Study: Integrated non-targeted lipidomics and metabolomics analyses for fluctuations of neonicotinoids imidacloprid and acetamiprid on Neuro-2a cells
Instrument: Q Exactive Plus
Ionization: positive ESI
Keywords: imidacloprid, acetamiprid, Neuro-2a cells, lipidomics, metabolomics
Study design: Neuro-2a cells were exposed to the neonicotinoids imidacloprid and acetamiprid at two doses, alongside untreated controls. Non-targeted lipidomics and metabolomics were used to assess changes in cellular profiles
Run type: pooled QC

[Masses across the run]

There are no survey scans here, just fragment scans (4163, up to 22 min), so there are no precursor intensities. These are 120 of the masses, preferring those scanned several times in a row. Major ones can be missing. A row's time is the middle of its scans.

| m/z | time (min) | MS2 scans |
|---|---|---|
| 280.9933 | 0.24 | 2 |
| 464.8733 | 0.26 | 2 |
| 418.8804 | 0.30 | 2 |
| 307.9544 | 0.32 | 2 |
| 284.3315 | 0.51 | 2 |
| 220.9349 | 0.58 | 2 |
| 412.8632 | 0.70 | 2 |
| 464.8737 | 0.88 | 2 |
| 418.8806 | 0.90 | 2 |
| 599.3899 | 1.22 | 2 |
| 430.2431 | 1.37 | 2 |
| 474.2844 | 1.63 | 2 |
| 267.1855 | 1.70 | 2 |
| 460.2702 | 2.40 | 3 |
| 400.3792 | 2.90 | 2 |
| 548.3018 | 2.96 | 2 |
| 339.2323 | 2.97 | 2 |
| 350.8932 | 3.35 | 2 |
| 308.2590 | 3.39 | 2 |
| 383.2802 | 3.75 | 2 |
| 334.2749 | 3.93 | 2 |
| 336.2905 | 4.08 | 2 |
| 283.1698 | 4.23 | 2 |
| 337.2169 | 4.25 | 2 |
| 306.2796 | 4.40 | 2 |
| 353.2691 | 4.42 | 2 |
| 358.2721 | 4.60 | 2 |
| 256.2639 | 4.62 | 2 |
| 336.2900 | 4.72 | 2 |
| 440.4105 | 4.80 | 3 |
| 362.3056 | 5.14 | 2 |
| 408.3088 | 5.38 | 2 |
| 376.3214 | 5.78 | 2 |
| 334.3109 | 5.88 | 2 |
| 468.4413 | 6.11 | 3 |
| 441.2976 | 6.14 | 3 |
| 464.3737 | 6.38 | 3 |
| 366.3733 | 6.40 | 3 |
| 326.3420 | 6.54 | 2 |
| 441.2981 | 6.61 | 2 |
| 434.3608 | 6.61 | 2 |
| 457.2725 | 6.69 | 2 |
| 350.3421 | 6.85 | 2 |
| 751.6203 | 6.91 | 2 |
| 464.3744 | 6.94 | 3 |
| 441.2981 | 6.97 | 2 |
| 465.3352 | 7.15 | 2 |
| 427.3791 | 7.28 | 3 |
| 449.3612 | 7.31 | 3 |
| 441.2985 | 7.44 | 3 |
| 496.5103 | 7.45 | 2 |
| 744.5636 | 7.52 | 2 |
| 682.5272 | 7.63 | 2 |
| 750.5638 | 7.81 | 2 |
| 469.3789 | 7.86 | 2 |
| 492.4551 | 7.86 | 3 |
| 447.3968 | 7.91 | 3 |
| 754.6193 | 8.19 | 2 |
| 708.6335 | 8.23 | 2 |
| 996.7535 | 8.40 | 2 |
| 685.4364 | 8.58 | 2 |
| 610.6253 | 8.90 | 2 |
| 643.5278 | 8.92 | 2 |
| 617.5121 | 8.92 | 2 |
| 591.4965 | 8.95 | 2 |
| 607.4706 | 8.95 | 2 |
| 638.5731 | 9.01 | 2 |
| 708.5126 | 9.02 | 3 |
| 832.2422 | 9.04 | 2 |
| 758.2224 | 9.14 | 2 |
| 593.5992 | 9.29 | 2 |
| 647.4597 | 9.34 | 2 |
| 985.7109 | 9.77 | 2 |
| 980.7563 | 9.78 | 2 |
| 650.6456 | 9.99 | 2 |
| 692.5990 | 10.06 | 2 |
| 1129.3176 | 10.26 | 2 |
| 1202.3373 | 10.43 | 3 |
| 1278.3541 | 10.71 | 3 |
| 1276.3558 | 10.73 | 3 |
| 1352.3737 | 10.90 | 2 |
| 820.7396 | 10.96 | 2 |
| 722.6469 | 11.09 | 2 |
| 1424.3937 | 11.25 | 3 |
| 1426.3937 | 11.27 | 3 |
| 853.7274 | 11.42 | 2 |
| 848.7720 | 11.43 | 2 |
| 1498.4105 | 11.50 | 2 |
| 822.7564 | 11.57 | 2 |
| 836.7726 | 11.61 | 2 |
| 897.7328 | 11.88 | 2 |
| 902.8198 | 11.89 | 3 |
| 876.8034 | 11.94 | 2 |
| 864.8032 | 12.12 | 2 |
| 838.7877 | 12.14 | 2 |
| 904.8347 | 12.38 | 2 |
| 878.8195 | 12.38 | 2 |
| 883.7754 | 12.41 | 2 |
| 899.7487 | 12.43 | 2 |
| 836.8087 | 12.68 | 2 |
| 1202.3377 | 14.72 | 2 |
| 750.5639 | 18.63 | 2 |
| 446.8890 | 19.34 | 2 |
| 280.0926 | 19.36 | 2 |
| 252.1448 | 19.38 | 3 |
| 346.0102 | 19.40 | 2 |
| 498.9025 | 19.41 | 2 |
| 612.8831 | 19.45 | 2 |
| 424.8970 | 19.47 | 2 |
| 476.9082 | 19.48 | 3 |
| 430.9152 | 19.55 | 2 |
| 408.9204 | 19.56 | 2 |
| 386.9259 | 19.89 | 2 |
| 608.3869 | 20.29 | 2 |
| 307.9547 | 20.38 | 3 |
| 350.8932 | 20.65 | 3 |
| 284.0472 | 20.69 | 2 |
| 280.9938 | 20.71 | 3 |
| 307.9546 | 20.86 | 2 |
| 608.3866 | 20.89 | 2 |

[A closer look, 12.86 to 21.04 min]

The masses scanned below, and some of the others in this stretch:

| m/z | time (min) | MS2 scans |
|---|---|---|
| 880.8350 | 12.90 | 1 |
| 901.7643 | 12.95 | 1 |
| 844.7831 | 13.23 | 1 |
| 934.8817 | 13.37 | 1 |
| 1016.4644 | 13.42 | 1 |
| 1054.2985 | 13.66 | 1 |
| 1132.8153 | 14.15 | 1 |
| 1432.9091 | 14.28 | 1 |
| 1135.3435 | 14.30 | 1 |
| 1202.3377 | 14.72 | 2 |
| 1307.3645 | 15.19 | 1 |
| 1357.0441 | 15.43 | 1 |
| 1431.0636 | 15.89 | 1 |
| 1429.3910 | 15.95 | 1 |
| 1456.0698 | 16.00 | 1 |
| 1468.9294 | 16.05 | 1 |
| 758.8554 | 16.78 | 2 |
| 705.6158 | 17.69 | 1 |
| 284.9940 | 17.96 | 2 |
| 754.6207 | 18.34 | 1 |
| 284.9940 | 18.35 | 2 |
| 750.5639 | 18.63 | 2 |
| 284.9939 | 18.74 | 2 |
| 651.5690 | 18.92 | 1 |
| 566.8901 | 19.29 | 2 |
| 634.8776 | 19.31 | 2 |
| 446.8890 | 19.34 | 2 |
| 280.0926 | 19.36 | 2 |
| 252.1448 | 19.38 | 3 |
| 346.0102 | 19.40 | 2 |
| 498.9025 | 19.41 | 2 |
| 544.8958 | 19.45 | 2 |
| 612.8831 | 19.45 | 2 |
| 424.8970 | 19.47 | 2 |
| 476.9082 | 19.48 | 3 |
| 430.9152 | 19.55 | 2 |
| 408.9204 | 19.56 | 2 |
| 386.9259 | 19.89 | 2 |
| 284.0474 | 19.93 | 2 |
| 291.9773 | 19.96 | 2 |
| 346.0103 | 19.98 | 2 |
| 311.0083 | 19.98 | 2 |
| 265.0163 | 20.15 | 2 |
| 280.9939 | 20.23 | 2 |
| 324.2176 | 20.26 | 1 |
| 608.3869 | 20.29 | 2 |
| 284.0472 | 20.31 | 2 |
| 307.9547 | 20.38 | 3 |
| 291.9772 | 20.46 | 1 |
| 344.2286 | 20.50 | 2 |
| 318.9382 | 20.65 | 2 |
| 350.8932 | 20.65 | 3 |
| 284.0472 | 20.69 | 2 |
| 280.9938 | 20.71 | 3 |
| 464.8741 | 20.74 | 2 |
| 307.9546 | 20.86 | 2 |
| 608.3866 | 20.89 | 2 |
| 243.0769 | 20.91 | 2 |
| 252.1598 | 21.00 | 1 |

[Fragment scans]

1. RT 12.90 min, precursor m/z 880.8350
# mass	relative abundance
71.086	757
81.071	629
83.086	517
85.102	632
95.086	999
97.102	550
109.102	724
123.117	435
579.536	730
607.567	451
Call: triacylglycerol; TG 52:0; C55H106O6; [M+NH4]+.
Fragment ions:
m/z 607.567 C39H75O4+
m/z 579.536 C37H71O4+
m/z 109.102 C8H13+
m/z 97.102 C7H13+
m/z 95.086 C7H11+
m/z 85.102 C6H13+
m/z 83.086 C6H11+
m/z 81.071 C6H9+
m/z 71.086 C5H11+

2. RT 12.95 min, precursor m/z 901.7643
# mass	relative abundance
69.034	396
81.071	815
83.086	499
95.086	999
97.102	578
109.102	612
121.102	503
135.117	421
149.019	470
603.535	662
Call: Elutes with scan 1, and together they fit one molecule, C55H106O6, as [M+NH4]+ there and [M+K]+ here. So this ion is probably C55H106KO6+.
Fragment ions:
m/z 603.535 C39H71O4+
m/z 135.117 C10H15+
m/z 121.102 C9H13+
m/z 109.102 C8H13+
m/z 97.102 C7H13+
m/z 95.086 C7H11+
m/z 83.086 C6H11+
m/z 81.071 C6H9+
m/z 69.034 C4H5O+

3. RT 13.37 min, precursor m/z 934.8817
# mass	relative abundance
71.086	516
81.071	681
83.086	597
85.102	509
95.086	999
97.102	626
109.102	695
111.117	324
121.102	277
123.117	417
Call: Best ion formula, uncertain: C59H116NO6+.
Fragment ions:
m/z 121.102 C9H13+
m/z 111.117 C8H15+
m/z 109.102 C8H13+
m/z 97.102 C7H13+
m/z 95.086 C7H11+
m/z 85.102 C6H13+
m/z 83.086 C6H11+
m/z 81.071 C6H9+
m/z 71.086 C5H11+

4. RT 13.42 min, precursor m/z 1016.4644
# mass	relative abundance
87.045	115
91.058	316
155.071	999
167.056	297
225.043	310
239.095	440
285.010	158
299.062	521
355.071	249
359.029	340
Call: Likely siloxane background ion. (p = 0.95)

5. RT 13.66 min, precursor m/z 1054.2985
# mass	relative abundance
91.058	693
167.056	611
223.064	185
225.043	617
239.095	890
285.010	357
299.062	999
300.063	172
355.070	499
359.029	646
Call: Likely siloxane background ion. (p = 0.95)

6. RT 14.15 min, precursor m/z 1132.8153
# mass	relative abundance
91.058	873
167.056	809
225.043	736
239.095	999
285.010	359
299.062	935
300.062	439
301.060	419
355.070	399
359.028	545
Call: Not annotated.

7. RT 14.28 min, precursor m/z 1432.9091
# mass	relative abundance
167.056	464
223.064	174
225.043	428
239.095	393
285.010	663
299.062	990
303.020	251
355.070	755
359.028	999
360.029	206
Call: Likely siloxane background ion. (p = 0.95)

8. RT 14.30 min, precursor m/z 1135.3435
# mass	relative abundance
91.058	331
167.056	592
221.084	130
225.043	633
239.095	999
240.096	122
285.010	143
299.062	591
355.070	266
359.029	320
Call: Likely siloxane background ion. (p = 0.95)

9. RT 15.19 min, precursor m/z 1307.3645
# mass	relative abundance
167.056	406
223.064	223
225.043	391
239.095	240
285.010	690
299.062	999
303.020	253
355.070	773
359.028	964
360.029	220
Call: Likely siloxane background ion. (p = 0.95)

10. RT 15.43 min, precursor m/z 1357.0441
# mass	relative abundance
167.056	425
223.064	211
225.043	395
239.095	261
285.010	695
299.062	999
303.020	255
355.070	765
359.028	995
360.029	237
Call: Likely siloxane background ion. (p = 0.95)

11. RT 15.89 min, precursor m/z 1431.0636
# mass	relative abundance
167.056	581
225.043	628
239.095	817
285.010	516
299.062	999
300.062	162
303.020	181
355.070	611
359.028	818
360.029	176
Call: Likely siloxane background ion. (p = 0.95)

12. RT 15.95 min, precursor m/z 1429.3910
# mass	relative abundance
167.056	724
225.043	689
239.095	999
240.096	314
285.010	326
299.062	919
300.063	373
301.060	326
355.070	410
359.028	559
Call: Likely siloxane background ion. (p = 0.95)

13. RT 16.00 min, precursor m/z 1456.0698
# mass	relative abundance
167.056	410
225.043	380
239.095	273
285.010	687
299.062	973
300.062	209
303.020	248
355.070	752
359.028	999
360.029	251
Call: Likely siloxane background ion. (p = 0.95)

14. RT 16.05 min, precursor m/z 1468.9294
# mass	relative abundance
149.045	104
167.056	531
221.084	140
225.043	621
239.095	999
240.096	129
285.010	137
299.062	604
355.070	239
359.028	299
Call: Likely siloxane background ion. (p = 0.95)

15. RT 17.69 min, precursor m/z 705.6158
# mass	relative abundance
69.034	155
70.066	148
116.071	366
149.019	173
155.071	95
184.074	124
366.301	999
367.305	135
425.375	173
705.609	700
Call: Candidate ion formulas, none certain: C43H81N2O5+, score 0.24. By mass alone: 116.071 C5H10NO2+, 70.066 C4H8N+, 69.034 C4H5O+.

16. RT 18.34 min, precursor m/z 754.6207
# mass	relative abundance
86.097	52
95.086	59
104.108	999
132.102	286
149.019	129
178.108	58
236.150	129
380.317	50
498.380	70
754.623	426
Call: Formula C44H83NO8 ([M+H]+), rings plus double bonds: 4. No structure assigned.
Fragment ions:
m/z 754.623 C44H84NO8+ precursor
m/z 498.380 C28H52NO6+
m/z 380.317 C23H42NO3+
m/z 236.150 C10H22NO5+
m/z 178.108 C7H16NO4+
m/z 132.102 C6H14NO2+
m/z 104.108 C5H14NO+
m/z 95.086 C7H11+
m/z 86.097 C5H12N+

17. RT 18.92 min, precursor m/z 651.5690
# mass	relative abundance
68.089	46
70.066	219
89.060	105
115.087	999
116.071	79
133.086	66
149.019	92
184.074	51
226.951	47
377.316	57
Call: Candidate ion formulas, none certain: C39H75N2O5+, score 0.21. By mass alone: 133.086 C6H13O3+, 116.071 C5H10NO2+, 115.087 C5H11N2O+, 89.060 C4H9O2+, 70.066 C4H8N+. Possible markers: 70.066 (proline immonium).

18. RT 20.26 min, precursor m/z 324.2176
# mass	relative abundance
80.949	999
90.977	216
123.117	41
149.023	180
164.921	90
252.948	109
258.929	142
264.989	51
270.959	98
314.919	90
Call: Best ion formula, uncertain: C18H30NO4+. The call may need more than this one scan. Much of the strong signal is not assigned to this ion.

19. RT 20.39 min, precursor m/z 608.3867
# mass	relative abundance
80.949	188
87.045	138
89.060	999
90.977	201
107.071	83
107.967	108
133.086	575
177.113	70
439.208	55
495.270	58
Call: [M+NH4]+ of C26H54O14: HO-PEG13-OH, OCCOCCOCCOCCOCCOCCOCCOCCOCCOCCOCCOCCOCCO, or an isomer much like it. (p = 0.92).
Fragment ions:
m/z 177.113 C8H17O4+
m/z 133.086 C6H13O3+
m/z 107.071 C4H11O3+
m/z 89.060 C4H9O2+
m/z 87.045 C4H7O2+
Candidates for C26H54O14 [M+NH4]+, with the chance of each:
HO-PEG13-OH, OCCOCCOCCOCCOCCOCCOCCOCCOCCOCCOCCOCCOCCO, p=0.46
something else, p=0.54

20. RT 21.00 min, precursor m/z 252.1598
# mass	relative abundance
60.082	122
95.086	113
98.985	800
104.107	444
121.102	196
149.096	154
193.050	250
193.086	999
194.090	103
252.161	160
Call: Neutral losses: C3H9N to 193.086. By mass alone: 121.102 C9H13+, 104.107 C5H14NO+, 95.086 C7H11+, 60.082 C3H10N+. Possible markers: 104.107 (choline).

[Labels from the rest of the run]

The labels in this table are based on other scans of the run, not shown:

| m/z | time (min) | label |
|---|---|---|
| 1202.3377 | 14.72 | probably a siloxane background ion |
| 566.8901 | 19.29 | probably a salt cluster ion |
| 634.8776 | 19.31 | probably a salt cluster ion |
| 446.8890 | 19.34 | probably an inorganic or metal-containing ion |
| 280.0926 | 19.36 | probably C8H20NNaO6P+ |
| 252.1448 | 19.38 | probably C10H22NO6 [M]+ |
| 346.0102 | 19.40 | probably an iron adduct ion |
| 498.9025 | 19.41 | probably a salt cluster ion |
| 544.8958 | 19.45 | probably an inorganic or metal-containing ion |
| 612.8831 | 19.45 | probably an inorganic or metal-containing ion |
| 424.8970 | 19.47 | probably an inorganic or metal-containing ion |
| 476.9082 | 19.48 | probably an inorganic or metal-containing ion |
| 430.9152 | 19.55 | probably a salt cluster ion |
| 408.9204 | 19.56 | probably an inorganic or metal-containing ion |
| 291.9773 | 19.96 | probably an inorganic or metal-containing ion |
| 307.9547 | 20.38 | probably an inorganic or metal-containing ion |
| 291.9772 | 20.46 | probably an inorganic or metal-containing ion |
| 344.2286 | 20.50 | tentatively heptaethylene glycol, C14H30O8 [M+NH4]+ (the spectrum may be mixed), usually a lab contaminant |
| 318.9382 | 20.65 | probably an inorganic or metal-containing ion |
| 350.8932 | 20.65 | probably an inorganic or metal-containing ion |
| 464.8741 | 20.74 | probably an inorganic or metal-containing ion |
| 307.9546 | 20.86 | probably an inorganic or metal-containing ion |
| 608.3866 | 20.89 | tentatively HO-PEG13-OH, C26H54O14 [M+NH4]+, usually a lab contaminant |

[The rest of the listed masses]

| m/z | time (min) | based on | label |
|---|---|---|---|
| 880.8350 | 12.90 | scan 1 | TG 52:0, C55H106O6 [M+NH4]+ |
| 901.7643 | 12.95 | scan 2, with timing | probably [M+K]+ of the molecule that gives 880.8350 (TG 52:0) |
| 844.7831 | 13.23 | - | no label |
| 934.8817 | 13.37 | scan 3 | tentatively C59H116NO6+ |
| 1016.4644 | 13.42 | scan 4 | probably a siloxane background ion |
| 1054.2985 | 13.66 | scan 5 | probably a siloxane background ion |
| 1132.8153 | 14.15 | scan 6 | no label |
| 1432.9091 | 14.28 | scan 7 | probably a siloxane background ion |
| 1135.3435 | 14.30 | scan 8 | probably a siloxane background ion |
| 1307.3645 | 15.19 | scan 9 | probably a siloxane background ion |
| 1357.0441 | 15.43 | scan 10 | probably a siloxane background ion |
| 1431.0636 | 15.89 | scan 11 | probably a siloxane background ion |
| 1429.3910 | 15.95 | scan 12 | probably a siloxane background ion |
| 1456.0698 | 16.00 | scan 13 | probably a siloxane background ion |
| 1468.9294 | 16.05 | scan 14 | probably a siloxane background ion |
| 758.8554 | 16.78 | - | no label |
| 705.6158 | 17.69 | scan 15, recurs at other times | no label (perhaps background, or a peak's tail) |
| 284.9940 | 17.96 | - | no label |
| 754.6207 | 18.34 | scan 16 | probably C44H83NO8 [M+H]+ |
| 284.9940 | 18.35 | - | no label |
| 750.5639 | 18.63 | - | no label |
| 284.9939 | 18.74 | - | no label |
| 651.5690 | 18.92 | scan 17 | no label |
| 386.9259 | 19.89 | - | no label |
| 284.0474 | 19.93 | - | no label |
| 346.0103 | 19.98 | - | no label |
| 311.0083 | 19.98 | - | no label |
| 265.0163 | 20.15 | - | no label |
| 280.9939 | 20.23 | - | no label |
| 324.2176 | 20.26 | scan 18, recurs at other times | tentatively C18H30NO4+ (the spectrum may be mixed) (perhaps background, or a peak's tail) |
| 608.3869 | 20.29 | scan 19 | HO-PEG13-OH or an isomer, C26H54O14 [M+NH4]+, usually a lab contaminant |
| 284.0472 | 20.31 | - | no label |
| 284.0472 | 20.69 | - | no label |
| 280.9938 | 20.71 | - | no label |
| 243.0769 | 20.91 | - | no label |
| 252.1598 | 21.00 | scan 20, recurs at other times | no label (perhaps background, or a peak's tail) |

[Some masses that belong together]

- At 12.90 min, 2 masses probably come from one molecule, TG 52:0 (C55H106O6): 880.8350 [M+NH4]+ and 901.7643 [M+K]+.